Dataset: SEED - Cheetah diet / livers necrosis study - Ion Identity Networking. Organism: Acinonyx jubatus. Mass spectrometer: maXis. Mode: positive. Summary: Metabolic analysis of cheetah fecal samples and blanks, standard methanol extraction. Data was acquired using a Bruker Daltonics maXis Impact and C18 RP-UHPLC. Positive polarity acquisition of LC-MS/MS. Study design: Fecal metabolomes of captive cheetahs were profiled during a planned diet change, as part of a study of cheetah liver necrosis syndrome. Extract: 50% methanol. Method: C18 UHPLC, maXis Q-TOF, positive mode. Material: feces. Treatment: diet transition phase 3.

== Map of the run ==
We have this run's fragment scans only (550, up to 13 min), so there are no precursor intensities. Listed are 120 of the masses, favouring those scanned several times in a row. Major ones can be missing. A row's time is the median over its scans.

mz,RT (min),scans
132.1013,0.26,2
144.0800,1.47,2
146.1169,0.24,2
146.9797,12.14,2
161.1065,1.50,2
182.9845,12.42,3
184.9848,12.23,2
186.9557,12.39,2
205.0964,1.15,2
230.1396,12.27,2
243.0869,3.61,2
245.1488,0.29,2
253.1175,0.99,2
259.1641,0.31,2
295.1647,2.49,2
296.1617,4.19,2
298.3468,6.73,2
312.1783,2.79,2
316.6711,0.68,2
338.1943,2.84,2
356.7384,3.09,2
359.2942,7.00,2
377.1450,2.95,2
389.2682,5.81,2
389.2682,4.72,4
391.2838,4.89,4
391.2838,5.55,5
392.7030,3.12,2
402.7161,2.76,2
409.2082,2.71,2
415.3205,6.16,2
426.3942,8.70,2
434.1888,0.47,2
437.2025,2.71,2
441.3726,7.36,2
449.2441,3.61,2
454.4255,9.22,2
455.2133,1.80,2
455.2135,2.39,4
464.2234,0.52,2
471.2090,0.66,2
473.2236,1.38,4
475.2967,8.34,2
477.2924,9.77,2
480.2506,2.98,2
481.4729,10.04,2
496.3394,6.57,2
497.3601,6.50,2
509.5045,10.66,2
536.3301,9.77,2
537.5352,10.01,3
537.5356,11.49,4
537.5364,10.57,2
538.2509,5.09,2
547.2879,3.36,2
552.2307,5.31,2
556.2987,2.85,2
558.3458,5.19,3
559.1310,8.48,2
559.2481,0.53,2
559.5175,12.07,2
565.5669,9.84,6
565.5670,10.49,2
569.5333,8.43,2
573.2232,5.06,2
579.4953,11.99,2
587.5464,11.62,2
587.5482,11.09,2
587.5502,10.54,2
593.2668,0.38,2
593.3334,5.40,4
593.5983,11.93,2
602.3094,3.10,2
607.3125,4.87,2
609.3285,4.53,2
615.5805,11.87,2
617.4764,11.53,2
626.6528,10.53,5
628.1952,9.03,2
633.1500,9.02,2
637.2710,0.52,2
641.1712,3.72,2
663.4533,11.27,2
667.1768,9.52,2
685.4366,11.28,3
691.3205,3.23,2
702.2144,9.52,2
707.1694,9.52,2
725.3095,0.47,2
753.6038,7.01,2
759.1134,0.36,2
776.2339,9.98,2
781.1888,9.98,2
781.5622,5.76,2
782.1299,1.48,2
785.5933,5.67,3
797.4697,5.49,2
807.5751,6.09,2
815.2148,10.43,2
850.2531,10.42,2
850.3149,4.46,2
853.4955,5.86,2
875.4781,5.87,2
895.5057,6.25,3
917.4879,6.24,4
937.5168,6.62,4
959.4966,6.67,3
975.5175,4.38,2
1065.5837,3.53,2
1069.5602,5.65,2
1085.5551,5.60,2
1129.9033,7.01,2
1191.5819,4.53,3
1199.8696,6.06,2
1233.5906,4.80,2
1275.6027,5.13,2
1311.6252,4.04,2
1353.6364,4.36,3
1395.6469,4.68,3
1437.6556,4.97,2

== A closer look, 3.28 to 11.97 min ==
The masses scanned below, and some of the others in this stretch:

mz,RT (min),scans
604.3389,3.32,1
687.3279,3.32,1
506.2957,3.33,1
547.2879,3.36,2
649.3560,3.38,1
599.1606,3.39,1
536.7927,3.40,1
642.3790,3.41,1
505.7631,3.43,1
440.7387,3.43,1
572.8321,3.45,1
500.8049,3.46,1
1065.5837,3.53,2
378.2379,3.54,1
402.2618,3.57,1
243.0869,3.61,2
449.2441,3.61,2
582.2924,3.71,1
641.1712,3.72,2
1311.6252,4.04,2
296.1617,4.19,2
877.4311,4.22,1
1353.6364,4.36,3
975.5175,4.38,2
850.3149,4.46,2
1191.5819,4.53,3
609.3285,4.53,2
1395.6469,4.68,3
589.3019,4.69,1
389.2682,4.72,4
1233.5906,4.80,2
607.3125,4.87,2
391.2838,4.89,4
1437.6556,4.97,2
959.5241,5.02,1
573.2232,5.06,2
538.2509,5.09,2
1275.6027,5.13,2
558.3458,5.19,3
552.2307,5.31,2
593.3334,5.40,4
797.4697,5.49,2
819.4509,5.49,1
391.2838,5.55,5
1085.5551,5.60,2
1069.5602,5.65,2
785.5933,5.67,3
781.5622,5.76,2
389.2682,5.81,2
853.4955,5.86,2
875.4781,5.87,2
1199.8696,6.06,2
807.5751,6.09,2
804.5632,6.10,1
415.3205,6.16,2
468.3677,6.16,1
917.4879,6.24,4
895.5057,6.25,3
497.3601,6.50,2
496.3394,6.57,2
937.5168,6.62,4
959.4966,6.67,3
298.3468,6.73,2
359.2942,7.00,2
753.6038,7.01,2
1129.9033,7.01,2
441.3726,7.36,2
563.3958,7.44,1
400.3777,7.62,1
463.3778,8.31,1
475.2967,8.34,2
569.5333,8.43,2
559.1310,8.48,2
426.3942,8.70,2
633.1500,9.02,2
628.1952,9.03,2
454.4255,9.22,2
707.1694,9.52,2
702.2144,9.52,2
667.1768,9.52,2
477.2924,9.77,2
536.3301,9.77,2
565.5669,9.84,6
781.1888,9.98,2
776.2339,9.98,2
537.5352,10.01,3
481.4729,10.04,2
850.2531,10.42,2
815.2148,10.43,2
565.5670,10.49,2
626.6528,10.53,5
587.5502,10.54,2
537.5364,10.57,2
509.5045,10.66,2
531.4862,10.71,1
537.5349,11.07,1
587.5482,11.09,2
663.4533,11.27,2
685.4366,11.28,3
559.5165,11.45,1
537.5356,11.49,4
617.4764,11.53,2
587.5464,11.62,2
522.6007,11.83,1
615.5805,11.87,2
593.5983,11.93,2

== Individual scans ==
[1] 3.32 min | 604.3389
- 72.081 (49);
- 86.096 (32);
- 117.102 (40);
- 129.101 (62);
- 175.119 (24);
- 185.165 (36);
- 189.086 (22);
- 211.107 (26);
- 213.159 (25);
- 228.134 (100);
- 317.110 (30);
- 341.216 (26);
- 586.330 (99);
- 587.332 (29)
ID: Losses from the precursor: H2O to 586.330. Low-mass fragments fit 117.102 C5H13N2O+, 86.096 C5H12N+, 72.081 C4H10N+. Commonly read as 86.096 (leucine or isoleucine immonium), though other structures fit. Formula candidates: C35H46N3O6+ 0.08.

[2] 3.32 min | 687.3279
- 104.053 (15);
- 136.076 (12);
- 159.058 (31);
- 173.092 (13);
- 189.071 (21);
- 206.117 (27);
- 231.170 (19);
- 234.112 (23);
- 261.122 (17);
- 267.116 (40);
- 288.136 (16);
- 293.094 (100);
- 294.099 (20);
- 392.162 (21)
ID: Not annotated.

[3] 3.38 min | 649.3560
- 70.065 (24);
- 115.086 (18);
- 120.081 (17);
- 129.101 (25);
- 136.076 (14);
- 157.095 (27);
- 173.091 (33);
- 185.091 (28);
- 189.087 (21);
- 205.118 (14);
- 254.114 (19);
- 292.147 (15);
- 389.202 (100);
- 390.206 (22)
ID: Low-mass fragments fit 136.076 C8H10NO+, 120.081 C8H10N+, 115.086 C5H11N2O+, 70.065 C4H8N+. Commonly read as 120.081 (phenylalanine immonium), 70.065 (proline immonium), though other structures fit.

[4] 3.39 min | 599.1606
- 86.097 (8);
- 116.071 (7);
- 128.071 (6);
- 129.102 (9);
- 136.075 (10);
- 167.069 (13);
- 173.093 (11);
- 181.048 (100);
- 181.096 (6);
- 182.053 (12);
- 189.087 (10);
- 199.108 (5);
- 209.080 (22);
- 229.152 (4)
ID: Low-mass fragments fit 128.071 C6H10NO2+, 116.071 C5H10NO2+, 86.097 C5H12N+.

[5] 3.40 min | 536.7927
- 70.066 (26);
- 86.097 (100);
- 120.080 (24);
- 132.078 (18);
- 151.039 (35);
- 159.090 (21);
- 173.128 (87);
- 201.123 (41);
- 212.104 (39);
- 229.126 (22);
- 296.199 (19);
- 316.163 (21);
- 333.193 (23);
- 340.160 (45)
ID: Low-mass fragments fit 86.097 C5H12N+, 70.066 C4H8N+. Commonly read as 86.097 (leucine or isoleucine immonium), 70.066 (proline immonium), though other structures fit.

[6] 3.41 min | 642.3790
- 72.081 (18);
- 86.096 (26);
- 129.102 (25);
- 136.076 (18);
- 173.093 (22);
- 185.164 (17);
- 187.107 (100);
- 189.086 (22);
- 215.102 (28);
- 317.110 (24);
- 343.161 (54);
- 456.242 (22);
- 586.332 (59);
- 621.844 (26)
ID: Ion C29H52N7O9+, likely [M+H]+ of C29H51N7O9; structure open. This scan alone may not settle the call. Confidence 0.84.
Peaks:
72.081: C4H10N+
86.096: C5H12N+
129.102: C6H13N2O+
136.076: C8H10NO+
173.093: C7H13N2O3+
185.164: C10H21N2O+
187.107: C8H15N2O3+

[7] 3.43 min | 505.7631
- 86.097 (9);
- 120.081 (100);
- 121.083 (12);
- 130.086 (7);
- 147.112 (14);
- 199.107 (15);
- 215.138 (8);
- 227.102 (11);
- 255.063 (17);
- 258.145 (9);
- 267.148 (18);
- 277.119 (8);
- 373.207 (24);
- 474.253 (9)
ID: Low-mass fragments fit 147.112 C6H15N2O2+, 120.081 C8H10N+, 86.097 C5H12N+. Commonly read as 120.081 (phenylalanine immonium), though other structures fit.

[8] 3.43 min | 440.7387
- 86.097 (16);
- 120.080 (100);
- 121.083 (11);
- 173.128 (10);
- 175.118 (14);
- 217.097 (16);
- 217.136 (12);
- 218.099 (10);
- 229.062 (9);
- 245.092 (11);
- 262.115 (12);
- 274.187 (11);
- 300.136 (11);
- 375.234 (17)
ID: Low-mass fragments fit 120.080 C8H10N+, 86.097 C5H12N+. Commonly read as 120.080 (phenylalanine immonium), 86.097 (leucine or isoleucine immonium), though other structures fit.

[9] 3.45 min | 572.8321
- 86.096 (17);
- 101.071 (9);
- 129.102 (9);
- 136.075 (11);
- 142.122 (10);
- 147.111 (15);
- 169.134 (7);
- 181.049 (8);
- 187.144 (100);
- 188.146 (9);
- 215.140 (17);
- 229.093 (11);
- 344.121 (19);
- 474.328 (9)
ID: Low-mass fragments fit 169.134 C9H17N2O+, 147.111 C6H15N2O2+, 129.102 C6H13N2O+, 101.071 C4H9N2O+, 86.096 C5H12N+.

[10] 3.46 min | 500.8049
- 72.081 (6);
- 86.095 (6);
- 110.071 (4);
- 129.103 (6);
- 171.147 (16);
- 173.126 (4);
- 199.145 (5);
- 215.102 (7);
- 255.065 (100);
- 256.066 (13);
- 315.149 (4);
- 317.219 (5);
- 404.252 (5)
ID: Low-mass fragments fit 86.095 C5H12N+, 72.081 C4H10N+.

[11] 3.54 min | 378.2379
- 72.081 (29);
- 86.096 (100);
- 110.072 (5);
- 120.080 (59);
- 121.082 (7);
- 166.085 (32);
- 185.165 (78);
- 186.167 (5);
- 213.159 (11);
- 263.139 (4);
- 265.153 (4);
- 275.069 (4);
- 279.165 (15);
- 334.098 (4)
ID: Ion C20H32N3O4+, likely [M+H]+ of C20H31N3O4; structure open. Confidence 1.00.
Peaks:
72.081: C4H10N+
86.096: C5H12N+
120.080: C8H10N+
166.085: C9H12NO2+
185.165: C10H21N2O+
213.159: C11H21N2O2+
263.139: C14H19N2O3+
265.153: C14H21N2O3+
Ranked candidates for C20H31N3O4 [M+H]+:
Val-Leu-Phe, CC(C)CC(NC(=O)C(N)C(C)C)C(=O)NC(Cc1ccccc1)C(=O)O: 19%
Val-Ile-Phe, CCC(C)C(NC(=O)C(N)C(C)C)C(=O)NC(Cc1ccccc1)C(=O)O: 8%
other: 73%

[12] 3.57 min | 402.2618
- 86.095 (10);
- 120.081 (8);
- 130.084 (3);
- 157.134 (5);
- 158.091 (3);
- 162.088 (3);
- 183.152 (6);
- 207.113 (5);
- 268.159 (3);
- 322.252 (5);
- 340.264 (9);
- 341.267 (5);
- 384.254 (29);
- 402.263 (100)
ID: Ion formula probably C24H36NO4+. This scan alone may not settle the call. Confidence 0.82.
Peaks:
120.081: C8H10N+
322.252: C23H32N+ (loss of CH4O4)
340.264: C23H34NO+ (loss of CH2O3)
384.254: C24H34NO3+ (loss of H2O)
402.263: C24H36NO4+ (precursor)
Ranked candidates for C24H35NO4 [M+H]+:
Aspochalasin D, CC1=CC2C=C(C)C(C)C3C(CC(C)C)N=C(O)C23C(=O)C=CC(O)C(O)CC1: 12%
Aspochalasin S, CC1=CC2C=C(C)C(C)C3C(CC(C)C)NC(=O)C23C(=O)CC(O)C(=O)CCC1: 4%
Aspochalasin P, CC1=CC2C=C(C)C(C)C3C(CC(C)C)NC(=O)C23C(=O)CCC(=O)C(O)CC1: 3%
other: 81%

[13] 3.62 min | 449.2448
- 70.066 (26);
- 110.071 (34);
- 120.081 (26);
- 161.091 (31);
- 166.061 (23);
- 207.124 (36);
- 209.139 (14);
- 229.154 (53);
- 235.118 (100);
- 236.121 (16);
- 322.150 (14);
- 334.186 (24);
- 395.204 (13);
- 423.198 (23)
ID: Probably not a sample metabolite as such: magnesium adduct ion, MgC17H37N4O8+. Confidence 0.81.

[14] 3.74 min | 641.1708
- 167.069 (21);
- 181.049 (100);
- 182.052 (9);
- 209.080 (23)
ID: Ion formula probably C28H33O17+. Confidence 0.67.
Peaks:
167.069: C9H11O3+
181.049: C9H9O4+
209.080: C11H13O4+

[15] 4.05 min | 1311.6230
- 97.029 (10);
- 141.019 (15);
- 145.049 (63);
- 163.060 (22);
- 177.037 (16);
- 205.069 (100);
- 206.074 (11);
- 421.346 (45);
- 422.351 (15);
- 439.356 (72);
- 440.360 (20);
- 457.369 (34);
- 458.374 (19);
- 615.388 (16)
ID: Ion C61H99O30+, likely [M+H]+ of C61H98O30; structure open. Confidence 0.89. Class: Organooxygen compounds.
Peaks:
97.029: C5H5O2+
145.049: C6H9O4+
163.060: C6H11O5+
205.069: C8H13O6+
421.346: C30H45O+
439.356: C30H47O2+
457.369: C30H49O3+
458.374: C30H50O3+•
Ranked candidates for C61H98O30 [M+H]+:
CC(=O)OCC1OC(OC2C(O)COC(OC3C(O)C(C)(C)CC4C5=CCC6C7(C)CCC(OC8OC(C(=O)O)C(O)C(O)C8OC8OC(CO)C(O)C(O)C8OC8OC(CO)C(O)C(O)C8O)C(C)(CO)C7CCC6(C)C5(C)CCC43C)C2O)C(O)C(O)C1O (in silico): 9%
CC(=O)OC1C(OC2OCC(O)C(OC3OC(CO)C(O)C(O)C3O)C2O)C2(C)CCC3(C)C(=CCC4C5(C)CCC(OC6OC(C(=O)O)C(O)C(O)C6OC6OC(CO)C(O)C(O)C6OC6OC(CO)C(O)C(O)C6O)C(C)(CO)C5CCC43C)C2CC1(C)C: 7%
other: 84%

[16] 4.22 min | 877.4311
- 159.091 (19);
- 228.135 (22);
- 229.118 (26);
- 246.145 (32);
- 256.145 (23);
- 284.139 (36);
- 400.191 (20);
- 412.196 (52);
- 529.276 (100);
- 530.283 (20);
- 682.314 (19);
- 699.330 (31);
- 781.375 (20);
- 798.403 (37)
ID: Low-mass fragments fit 159.091 C10H11N2+. Commonly read as 159.091 (tryptophan immonium), though other structures fit.

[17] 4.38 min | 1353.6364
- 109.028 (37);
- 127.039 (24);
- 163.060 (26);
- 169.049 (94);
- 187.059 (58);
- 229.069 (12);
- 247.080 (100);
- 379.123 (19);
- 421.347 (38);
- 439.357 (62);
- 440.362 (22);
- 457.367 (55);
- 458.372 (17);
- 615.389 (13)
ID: Ion formula probably C63H101O31+. Confidence 0.89.
Peaks:
109.028: C6H5O2+
127.039: C6H7O3+
163.060: C6H11O5+
169.049: C8H9O4+
187.059: C8H11O5+
229.069: C10H13O6+
247.080: C10H15O7+
379.123: C15H23O11+
421.347: C30H45O+
439.357: C30H47O2+
457.367: C30H49O3+

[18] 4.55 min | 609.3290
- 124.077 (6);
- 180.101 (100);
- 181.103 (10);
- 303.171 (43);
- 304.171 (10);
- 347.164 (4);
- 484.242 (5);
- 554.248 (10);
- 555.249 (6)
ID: Ion C33H45N4O7+, likely [M+H]+ of C33H44N4O7; structure open. Confidence 0.86. Class: Tetrapyrroles and derivatives.
Peaks:
180.101: C10H14NO2+
304.171: C21H22NO+
347.164: C23H23O3+
484.242: C26H34N3O6+

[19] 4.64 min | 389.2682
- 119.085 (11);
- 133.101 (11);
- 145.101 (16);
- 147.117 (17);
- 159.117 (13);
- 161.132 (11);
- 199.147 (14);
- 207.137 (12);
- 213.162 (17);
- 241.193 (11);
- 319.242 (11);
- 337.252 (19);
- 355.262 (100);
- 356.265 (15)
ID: Ion formula C24H37O4+; adduct and structure open.

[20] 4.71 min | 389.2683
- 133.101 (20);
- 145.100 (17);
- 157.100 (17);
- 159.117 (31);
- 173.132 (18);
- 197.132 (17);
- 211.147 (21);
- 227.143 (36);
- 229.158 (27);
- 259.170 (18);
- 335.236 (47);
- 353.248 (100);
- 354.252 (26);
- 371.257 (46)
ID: Tentatively 7-Ketodeoxycholic acid, CC(CCC(=O)O)C1CCC2C3C(=O)CC4CC(O)CCC4(C)C3CC(O)C12C (C24H38O5, [M+H-H2O]+). Confidence 0.67. Class: Steroids and steroid derivatives.
Peaks:
133.101: C10H13+
145.100: C11H13+
157.100: C12H13+
159.117: C12H15+
173.132: C13H17+
197.132: C15H17+
211.147: C16H19+
227.143: C16H19O+
229.158: C16H21O+
259.170: C17H23O2+
335.236: C24H31O+ (loss of 3 H2O)
353.248: C24H33O2+ (loss of 2 H2O)
371.257: C24H35O3+ (loss of H2O)
Ranked candidates:
7-Ketodeoxycholic acid, CC(CCC(=O)O)C1CCC2C3C(=O)CC4CC(O)CCC4(C)C3CC(O)C12C as [M+H-H2O]+: 67%
CC(CCC(=O)O)C1CCC2C3=CCC4CC(O)CCC4(C)C3=CC(O)C21C as [M+H]+: 4%
other: 29%

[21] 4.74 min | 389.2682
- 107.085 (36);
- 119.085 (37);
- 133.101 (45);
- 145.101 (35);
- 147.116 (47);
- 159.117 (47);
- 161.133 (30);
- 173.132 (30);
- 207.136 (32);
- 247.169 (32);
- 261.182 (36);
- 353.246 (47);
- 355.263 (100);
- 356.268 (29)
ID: Ion formula C24H37O4+; adduct and structure open. Confidence 1.00.
Peaks:
107.085: C8H11+
119.085: C9H11+
133.101: C10H13+
145.101: C11H13+
147.116: C11H15+
159.117: C12H15+
161.133: C12H17+
173.132: C13H17+
207.136: C13H19O2+
247.169: C16H23O2+
261.182: C17H25O2+
353.246: C24H33O2+ (loss of 2 H2O)

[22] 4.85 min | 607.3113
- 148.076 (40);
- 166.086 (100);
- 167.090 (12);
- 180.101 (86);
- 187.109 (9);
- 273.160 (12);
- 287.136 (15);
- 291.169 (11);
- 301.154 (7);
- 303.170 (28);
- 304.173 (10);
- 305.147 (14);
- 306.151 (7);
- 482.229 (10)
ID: Ion formula probably C33H43N4O7+. Confidence 0.88. Class: Tetrapyrroles and derivatives.
Peaks:
148.076: C9H10NO+
166.086: C9H12NO2+
180.101: C10H14NO2+
273.160: C16H21N2O2+
291.169: C16H23N2O3+
301.154: C17H21N2O3+
303.170: C17H23N2O3+

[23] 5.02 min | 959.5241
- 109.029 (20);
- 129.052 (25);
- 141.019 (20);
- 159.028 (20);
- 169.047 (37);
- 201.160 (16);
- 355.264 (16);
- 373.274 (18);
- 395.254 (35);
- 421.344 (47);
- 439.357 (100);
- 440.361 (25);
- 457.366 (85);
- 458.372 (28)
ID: Ion C48H79O19+, likely [M+H]+ of C48H78O19; structure open. Confidence 0.88.
Peaks:
109.029: C6H5O2+
159.028: C6H7O5+
355.264: C24H35O2+
373.274: C24H37O3+
395.254: C26H35O3+
421.344: C30H45O+
439.357: C30H47O2+
457.366: C30H49O3+
Ranked candidates for C48H78O19 [M+H]+:
CC1OC(OC2C(OC3C(OC4CCC5(C)C(CCC6(C)C5CC=C5C7CC(C)(CO)CC(O)C7(C)CCC56C)C4(C)CO)OC(C(=O)O)C(O)C3O)OC(CO)C(O)C2O)C(O)C(O)C1O: 15%
soyasaponin A3, CC1OC(OC2C(OC3C(OC4CCC5(C)C(CCC6(C)C5CC=C5C7CC(C)(C)C(O)C(O)C7(C)CCC56C)C4(C)CO)OC(C(=O)O)C(O)C3O)OC(CO)C(O)C2O)C(O)C(O)C1O: 8%
other: 77%

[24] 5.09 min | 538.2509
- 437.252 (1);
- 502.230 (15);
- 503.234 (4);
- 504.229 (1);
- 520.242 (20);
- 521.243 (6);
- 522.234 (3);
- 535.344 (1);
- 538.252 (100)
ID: Losses from the precursor: H2O to 520.242, 2 H2O to 502.230.

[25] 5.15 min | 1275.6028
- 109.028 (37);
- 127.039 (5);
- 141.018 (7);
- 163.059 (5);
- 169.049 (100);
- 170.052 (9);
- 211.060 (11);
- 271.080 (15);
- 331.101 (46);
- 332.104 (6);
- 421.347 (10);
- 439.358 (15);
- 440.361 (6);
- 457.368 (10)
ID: Likely Soyasaponin Af, CC(=O)OCC1OC(OC2C(O)COC(OC3C(O)C(C)(C)CC4C5=CCC6C7(C)CCC(OC8OC(C(=O)O)C(O)C(O)C8OC8OC(CO)C(O)C(O)C8O)C(C)(CO)C7CCC6(C)C5(C)CCC43C)C2O)C(OC(C)=O)C(OC(C)=O)C1OC(C)=O or a close isomer (C61H94O28, [M+H]+). Confidence 0.78.
Peaks:
109.028: C6H5O2+
127.039: C6H7O3+
141.018: C6H5O4+
163.059: C6H11O5+
169.049: C8H9O4+
211.060: C10H11O5+
271.080: C12H15O7+
331.101: C14H19O9+
421.347: C30H45O+
439.358: C30H47O2+
457.368: C30H49O3+

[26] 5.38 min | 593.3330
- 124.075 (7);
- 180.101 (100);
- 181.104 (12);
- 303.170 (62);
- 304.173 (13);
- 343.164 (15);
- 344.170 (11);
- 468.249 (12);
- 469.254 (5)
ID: Tentatively Urobilinogen, CCC1=C(C)C(Cc2[nH]c(Cc3[nH]c(CC4NC(=O)C(C)=C4CC)c(C)c3CCC(=O)O)c(CCC(=O)O)c2C)NC1=O (C33H44N4O6, [M+H]+). Confidence 0.65. Class: Tetrapyrroles and derivatives.
Peaks:
124.075: C7H10NO+
180.101: C10H14NO2+
303.170: C17H23N2O3+
343.164: C19H23N2O4+
Ranked candidates for C33H44N4O6 [M+H]+:
Urobilinogen, CCC1=C(C)C(Cc2[nH]c(Cc3[nH]c(CC4NC(=O)C(C)=C4CC)c(C)c3CCC(=O)O)c(CCC(=O)O)c2C)NC1=O: 65%
CCC1=C(C)C(Cc2[nH]c(Cc3[nH]c(CC4NC(=O)C(CC)=C4C)c(C)c3CCC(=O)O)c(CCC(=O)O)c2C)NC1=O: 6%
other: 29%

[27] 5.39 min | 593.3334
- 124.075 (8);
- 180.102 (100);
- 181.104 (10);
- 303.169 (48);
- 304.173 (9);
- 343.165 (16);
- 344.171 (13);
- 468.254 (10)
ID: Tentatively Urobilinogen, CCC1=C(C)C(Cc2[nH]c(Cc3[nH]c(CC4NC(=O)C(C)=C4CC)c(C)c3CCC(=O)O)c(CCC(=O)O)c2C)NC1=O (C33H44N4O6, [M+H]+). Confidence 0.64. Class: Tetrapyrroles and derivatives.
Peaks:
124.075: C7H10NO+
180.102: C10H14NO2+
303.169: C17H23N2O3+
343.165: C19H23N2O4+
344.171: C19H24N2O4+•
468.254: C31H34NO3+
Ranked candidates for C33H44N4O6 [M+H]+:
Urobilinogen, CCC1=C(C)C(Cc2[nH]c(Cc3[nH]c(CC4NC(=O)C(C)=C4CC)c(C)c3CCC(=O)O)c(CCC(=O)O)c2C)NC1=O: 64%
CCC1=C(C)C(Cc2[nH]c(Cc3[nH]c(CC4NC(=O)C(CC)=C4C)c(C)c3CCC(=O)O)c(CCC(=O)O)c2C)NC1=O: 6%
other: 30%

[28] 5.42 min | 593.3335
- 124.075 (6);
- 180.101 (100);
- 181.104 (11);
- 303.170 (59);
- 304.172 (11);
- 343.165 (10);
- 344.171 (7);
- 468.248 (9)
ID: Tentatively Urobilinogen, CCC1=C(C)C(Cc2[nH]c(Cc3[nH]c(CC4NC(=O)C(C)=C4CC)c(C)c3CCC(=O)O)c(CCC(=O)O)c2C)NC1=O (C33H44N4O6, [M+H]+). Confidence 0.65. Class: Tetrapyrroles and derivatives.
Peaks:
124.075: C7H10NO+
180.101: C10H14NO2+
303.170: C17H23N2O3+
343.165: C19H23N2O4+
Ranked candidates for C33H44N4O6 [M+H]+:
Urobilinogen, CCC1=C(C)C(Cc2[nH]c(Cc3[nH]c(CC4NC(=O)C(C)=C4CC)c(C)c3CCC(=O)O)c(CCC(=O)O)c2C)NC1=O: 65%
CCC1=C(C)C(Cc2[nH]c(Cc3[nH]c(CC4NC(=O)C(CC)=C4C)c(C)c3CCC(=O)O)c(CCC(=O)O)c2C)NC1=O: 6%
other: 29%

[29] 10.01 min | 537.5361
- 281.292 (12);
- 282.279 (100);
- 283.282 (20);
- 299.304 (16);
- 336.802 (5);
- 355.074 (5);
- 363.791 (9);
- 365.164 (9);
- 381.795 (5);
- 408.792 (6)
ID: Ion C34H69N2O2+, likely [M+H]+ of C34H68N2O2; structure open. This scan alone may not settle the call. Confidence 0.86.
Peaks:
282.279: C18H36NO+
299.304: C18H39N2O+
Ranked candidates for C34H68N2O2 [M+H]+:
N-[2-(hexadecanoylamino)ethyl]hexadecanamide, CCCCCCCCCCCCCCCC(=O)NCCNC(=O)CCCCCCCCCCCCCCC: 24%
2-hexyl-N-[2-(2-hexyldecanoylamino)ethyl]decanamide, CCCCCCCCC(CCCCCC)C(=O)NCCNC(=O)C(CCCCCC)CCCCCCCC: 4%
other: 72%

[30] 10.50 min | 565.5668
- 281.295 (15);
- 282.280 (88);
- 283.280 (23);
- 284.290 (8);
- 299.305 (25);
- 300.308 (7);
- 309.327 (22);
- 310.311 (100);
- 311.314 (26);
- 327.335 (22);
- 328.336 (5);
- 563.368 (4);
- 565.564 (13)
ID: Likely N-[2-(hexadecanoylamino)ethyl]octadecanamide, CCCCCCCCCCCCCCCCCC(=O)NCCNC(=O)CCCCCCCCCCCCCCC or a close isomer (C36H72N2O2, [M+H]+). Confidence 0.73.
Peaks:
281.295: C18H37N2+
282.280: C18H36NO+
299.305: C18H39N2O+
309.327: C20H41N2+
310.311: C20H40NO+
327.335: C20H43N2O+
565.564: C36H73N2O2+ (precursor)

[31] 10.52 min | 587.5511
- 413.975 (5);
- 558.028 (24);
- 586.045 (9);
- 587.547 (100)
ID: Elutes with scan 30, and together they fit one molecule, C36H72N2O2, as [M+H]+ there and [M+Na]+ here. The ion is then C36H72N2NaO2+.

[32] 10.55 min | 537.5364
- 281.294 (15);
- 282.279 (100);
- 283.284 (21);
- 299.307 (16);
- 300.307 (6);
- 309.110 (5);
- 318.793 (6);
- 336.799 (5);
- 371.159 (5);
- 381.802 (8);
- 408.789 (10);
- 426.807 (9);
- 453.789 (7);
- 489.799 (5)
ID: [M+H]+ of C34H68N2O2; a weak lead is N-[2-(hexadecanoylamino)ethyl]hexadecanamide, CCCCCCCCCCCCCCCC(=O)NCCNC(=O)CCCCCCCCCCCCCCC or something close to it. Confidence 0.67. Class: Fatty Acyls. This scan alone may not settle the call.
Peaks:
281.294: C18H37N2+
282.279: C18H36NO+

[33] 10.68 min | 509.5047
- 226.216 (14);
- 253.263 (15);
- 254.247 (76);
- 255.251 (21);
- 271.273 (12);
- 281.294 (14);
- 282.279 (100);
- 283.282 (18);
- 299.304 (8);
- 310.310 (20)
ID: [M+H]+ of C32H64N2O2; a weak lead is N-[2-(tetradecanoylamino)ethyl]hexadecanamide, CCCCCCCCCCCCCCCC(=O)NCCNC(=O)CCCCCCCCCCCCC or something close to it. Confidence 0.50. Class: Fatty Acyls.
Peaks:
226.216: C14H28NO+
253.263: C16H33N2+
254.247: C16H32NO+
271.273: C16H35N2O+
281.294: C18H37N2+
282.279: C18H36NO+
299.304: C18H39N2O+
310.310: C20H40NO+

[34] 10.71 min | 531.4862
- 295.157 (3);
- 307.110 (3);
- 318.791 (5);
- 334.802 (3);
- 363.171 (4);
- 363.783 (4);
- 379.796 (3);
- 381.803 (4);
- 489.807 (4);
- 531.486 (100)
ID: Elutes with scan 33, and together they fit one molecule, C32H64N2O2, as [M+H]+ there and [M+Na]+ here. So this ion is probably C32H64N2NaO2+.

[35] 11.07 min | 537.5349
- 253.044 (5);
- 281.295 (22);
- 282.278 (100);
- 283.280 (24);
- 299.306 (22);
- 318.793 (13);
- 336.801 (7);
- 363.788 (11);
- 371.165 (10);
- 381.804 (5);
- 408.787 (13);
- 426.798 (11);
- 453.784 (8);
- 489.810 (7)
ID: [M+H]+ of C34H68N2O2; a weak lead is N-[2-(hexadecanoylamino)ethyl]hexadecanamide, CCCCCCCCCCCCCCCC(=O)NCCNC(=O)CCCCCCCCCCCCCCC or something close to it. Confidence 0.69. Class: Fatty Acyls.
Peaks:
281.295: C18H37N2+
282.278: C18H36NO+
299.306: C18H39N2O+

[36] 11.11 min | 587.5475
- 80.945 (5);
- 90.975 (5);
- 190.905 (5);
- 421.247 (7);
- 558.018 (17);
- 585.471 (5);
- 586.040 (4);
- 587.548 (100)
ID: Reads as inorganic or metal-containing ion. This scan alone may not settle the call. Confidence 0.78.

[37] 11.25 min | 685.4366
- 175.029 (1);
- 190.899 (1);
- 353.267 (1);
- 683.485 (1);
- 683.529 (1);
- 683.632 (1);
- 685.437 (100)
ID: Ion formula C42H63NaO4P+; adduct and structure open. Another ion of the same compound would help confirm this.

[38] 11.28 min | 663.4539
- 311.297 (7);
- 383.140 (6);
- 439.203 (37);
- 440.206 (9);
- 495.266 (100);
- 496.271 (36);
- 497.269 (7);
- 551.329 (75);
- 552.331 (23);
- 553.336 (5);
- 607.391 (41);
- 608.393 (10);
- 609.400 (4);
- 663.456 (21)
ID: [M+H]+ of Tris(2,4-di-tert-butylphenyl)phosphate (C42H63O4P); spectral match. c1(C(C)(C)C)cc(C(C)(C)C)ccc1OP(=O)(Oc1ccc(C(C)(C)C)cc1C(C)(C)C)Oc1ccc(C(C)(C)C)cc1C(C)(C)C. Belongs to Organic phosphoric acids and derivatives.
Peaks:
383.140: C22H24O4P+
439.203: C26H32O4P+
495.266: C30H40O4P+
551.329: C34H48O4P+
607.391: C38H56O4P+ (loss of C4H8)
609.400: C38H58O4P+ (loss of C4H6)
663.456: C42H64O4P+ (precursor)

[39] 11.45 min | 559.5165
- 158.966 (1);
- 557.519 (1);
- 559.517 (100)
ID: Ion formula C34H68N2NaO2+; adduct and structure open. Another ion of the same compound would help confirm this.

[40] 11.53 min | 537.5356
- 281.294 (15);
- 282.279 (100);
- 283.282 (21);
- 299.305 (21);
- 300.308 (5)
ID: [M+H]+ of C34H68N2O2; a weak lead is N-[2-(hexadecanoylamino)ethyl]hexadecanamide, CCCCCCCCCCCCCCCC(=O)NCCNC(=O)CCCCCCCCCCCCCCC or something close to it. Confidence 0.68. Class: Fatty Acyls.
Peaks:
281.294: C18H37N2+
282.279: C18H36NO+
299.305: C18H39N2O+

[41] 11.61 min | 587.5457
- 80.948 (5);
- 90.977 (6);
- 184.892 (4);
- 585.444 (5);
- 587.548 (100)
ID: Reads as inorganic or metal-containing ion. This scan alone may not settle the call. Confidence 0.78.

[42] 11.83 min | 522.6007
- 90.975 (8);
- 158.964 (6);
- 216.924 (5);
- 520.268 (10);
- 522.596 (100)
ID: Ion formula probably C36H76N+. This scan alone may not settle the call.

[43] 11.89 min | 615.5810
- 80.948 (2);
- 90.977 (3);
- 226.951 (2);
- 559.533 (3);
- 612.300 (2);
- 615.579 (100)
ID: Ion formula C38H76N2NaO2+; adduct and structure open. Another ion of the same compound would help confirm this.

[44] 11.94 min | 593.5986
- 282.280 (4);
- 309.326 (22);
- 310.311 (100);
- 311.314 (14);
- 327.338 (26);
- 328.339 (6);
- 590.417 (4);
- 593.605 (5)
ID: Likely CCCCCCCCCCCCCCCCCC(=O)NCCNC(=O)CCCCCCCCCCCCCCCCC or a close isomer (C38H76N2O2, [M+H]+). Confidence 0.75. Class: Fatty Acyls.
Peaks:
282.280: C18H36NO+
309.326: C20H41N2+
310.311: C20H40NO+
327.338: C20H43N2O+

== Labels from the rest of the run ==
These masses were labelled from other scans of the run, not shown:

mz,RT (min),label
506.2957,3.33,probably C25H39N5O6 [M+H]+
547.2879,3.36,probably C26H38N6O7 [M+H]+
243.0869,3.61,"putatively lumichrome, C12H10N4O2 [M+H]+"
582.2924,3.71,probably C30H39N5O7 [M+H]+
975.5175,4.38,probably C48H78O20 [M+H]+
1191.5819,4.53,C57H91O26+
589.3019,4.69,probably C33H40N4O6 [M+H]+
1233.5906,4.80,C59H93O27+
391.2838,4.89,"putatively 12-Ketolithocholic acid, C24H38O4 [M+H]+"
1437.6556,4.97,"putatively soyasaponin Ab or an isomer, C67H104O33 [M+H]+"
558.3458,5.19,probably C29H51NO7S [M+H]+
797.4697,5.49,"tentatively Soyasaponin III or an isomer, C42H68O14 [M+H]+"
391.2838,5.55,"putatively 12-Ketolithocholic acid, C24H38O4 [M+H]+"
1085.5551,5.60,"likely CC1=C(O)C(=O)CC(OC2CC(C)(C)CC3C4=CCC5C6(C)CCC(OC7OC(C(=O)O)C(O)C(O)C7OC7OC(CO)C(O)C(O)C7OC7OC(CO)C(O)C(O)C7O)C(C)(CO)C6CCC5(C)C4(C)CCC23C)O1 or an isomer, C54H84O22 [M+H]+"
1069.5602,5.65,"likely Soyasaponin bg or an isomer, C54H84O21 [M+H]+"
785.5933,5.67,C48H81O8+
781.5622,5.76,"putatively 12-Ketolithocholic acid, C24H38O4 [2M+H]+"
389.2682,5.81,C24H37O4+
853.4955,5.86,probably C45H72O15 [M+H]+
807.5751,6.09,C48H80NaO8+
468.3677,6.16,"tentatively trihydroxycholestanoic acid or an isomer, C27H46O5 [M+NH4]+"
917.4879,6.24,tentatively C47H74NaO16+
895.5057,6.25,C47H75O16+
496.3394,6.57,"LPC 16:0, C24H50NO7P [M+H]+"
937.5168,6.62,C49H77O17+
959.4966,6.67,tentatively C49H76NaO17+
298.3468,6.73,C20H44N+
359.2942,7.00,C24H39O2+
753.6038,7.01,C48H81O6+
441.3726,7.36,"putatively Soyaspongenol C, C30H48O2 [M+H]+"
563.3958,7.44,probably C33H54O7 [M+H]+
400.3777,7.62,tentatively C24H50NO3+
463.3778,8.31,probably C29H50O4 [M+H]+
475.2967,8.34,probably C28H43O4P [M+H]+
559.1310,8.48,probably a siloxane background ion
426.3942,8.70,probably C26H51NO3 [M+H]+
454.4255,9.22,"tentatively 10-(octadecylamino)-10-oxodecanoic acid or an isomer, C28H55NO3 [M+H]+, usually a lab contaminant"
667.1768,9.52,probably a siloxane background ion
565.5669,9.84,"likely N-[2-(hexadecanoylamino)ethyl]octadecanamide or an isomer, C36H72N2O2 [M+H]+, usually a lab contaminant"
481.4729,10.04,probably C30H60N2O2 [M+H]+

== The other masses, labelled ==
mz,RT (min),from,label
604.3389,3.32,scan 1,no label
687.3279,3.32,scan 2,no label
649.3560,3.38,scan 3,no label
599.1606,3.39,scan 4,no label
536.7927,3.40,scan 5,no label
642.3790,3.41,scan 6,probably C29H51N7O9 [M+H]+
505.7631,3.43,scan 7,no label
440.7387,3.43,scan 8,no label
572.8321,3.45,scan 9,no label
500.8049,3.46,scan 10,no label
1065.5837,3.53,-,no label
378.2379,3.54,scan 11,probably C20H31N3O4 [M+H]+
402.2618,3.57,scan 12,tentatively C24H36NO4+
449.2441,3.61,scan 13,probably a magnesium adduct ion
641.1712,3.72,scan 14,tentatively C28H33O17+
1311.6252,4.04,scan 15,probably C61H98O30 [M+H]+
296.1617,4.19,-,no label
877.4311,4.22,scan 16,no label
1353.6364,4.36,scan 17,tentatively C63H101O31+
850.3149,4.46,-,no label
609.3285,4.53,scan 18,probably C33H44N4O7 [M+H]+
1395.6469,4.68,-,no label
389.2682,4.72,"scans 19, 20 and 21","tentatively 7-Ketodeoxycholic acid, C24H38O5 [M+H-H2O]+"
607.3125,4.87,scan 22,tentatively C33H43N4O7+
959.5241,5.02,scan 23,probably C48H78O19 [M+H]+
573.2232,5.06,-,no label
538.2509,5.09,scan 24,no label
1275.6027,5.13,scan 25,"likely Soyasaponin Af or an isomer, C61H94O28 [M+H]+"
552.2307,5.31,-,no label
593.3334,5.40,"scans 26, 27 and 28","tentatively Urobilinogen, C33H44N4O6 [M+H]+"
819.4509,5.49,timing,probably [M+Na]+ of the molecule that gives 797.4697 (tentatively Soyasaponin III or an isomer)
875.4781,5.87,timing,probably [M+Na]+ of the molecule that gives 853.4955 (C45H72O15)
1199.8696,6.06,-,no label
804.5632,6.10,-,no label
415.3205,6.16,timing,probably [M+H-2H2O]+ of the molecule that gives 468.3677 (tentatively trihydroxycholestanoic acid or an isomer)
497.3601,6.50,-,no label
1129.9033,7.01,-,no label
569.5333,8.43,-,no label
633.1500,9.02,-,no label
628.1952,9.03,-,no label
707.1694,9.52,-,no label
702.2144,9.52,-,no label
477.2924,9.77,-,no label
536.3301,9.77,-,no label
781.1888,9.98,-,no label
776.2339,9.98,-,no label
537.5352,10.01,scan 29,probably C34H68N2O2 [M+H]+
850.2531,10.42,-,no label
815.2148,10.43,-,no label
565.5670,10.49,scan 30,"likely N-[2-(hexadecanoylamino)ethyl]octadecanamide or an isomer, C36H72N2O2 [M+H]+, usually a lab contaminant"
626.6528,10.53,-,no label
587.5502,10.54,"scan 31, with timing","probably [M+Na]+ of the molecule that gives 565.5670 (likely N-[2-(hexadecanoylamino)ethyl]octadecanamide or an isomer), usually a lab contaminant"
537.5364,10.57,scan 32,"tentatively N-[2-(hexadecanoylamino)ethyl]hexadecanamide or an isomer, C34H68N2O2 [M+H]+, usually a lab contaminant"
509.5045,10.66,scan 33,"tentatively N-[2-(tetradecanoylamino)ethyl]hexadecanamide or an isomer, C32H64N2O2 [M+H]+, usually a lab contaminant"
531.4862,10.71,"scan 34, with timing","probably [M+Na]+ of the molecule that gives 509.5045 (C32H64N2O2), usually a lab contaminant"
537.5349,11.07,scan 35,"tentatively N-[2-(hexadecanoylamino)ethyl]hexadecanamide or an isomer, C34H68N2O2 [M+H]+, usually a lab contaminant"
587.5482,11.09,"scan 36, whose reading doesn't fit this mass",no label
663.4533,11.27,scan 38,"putatively Tris(2,4-di-tert-butylphenyl)phosphate, C42H63O4P [M+H]+, usually a lab contaminant"
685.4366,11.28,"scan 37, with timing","probably [M+Na]+ of the molecule that gives 663.4533 (putatively Tris(2,4-di-tert-butylphenyl)phosphate), usually a lab contaminant"
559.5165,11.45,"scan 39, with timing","probably [M+Na]+ of the molecule that gives 537.5356 (tentatively N-[2-(hexadecanoylamino)ethyl]hexadecanamide or an isomer), usually a lab contaminant"
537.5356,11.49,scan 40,"tentatively N-[2-(hexadecanoylamino)ethyl]hexadecanamide or an isomer, C34H68N2O2 [M+H]+, usually a lab contaminant"
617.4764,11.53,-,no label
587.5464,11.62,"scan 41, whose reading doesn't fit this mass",no label
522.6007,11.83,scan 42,tentatively C36H76N+
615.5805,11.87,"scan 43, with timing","probably [M+Na]+ of the molecule that gives 593.5983 (C38H76N2O2), usually a lab contaminant"
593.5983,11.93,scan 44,"likely CCCCCCCCCCCCCCCCCC(=O)NCCNC(=O)CCCCCCCCCCCCCCCCC or an isomer, C38H76N2O2 [M+H]+, usually a lab contaminant"

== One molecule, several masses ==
- At 5.49 min, 2 masses probably come from one molecule, tentatively Soyasaponin III or an isomer (C42H68O14): 797.4697 [M+H]+ and 819.4509 [M+Na]+.
- At 5.86 min, 2 masses probably come from one molecule, C45H72O15: 853.4955 [M+H]+ and 875.4781 [M+Na]+.
- At 6.16 min, 2 masses probably come from one molecule, tentatively trihydroxycholestanoic acid or an isomer (C27H46O5): 468.3677 [M+NH4]+ and 415.3205 [M+H-2H2O]+.
- At 10.49 min, 2 masses probably come from one molecule, likely N-[2-(hexadecanoylamino)ethyl]octadecanamide or an isomer (C36H72N2O2), usually a lab contaminant: 565.5670 [M+H]+ and 587.5502 [M+Na]+.
- At 10.66 min, 2 masses probably come from one molecule, tentatively N-[2-(tetradecanoylamino)ethyl]hexadecanamide or an isomer (C32H64N2O2), usually a lab contaminant: 509.5045 [M+H]+ and 531.4862 [M+Na]+.
- At 11.27 min, 2 masses probably come from one molecule, putatively Tris(2,4-di-tert-butylphenyl)phosphate (C42H63O4P), usually a lab contaminant: 663.4533 [M+H]+ and 685.4366 [M+Na]+.
- At 11.49 min, 2 masses probably come from one molecule, tentatively N-[2-(hexadecanoylamino)ethyl]hexadecanamide or an isomer (C34H68N2O2), usually a lab contaminant: 537.5356 [M+H]+ and 559.5165 [M+Na]+.
- At 11.93 min, 2 masses probably come from one molecule, likely CCCCCCCCCCCCCCCCCC(=O)NCCNC(=O)CCCCCCCCCCCCCCCCC or an isomer (C38H76N2O2), usually a lab contaminant: 593.5983 [M+H]+ and 615.5805 [M+Na]+.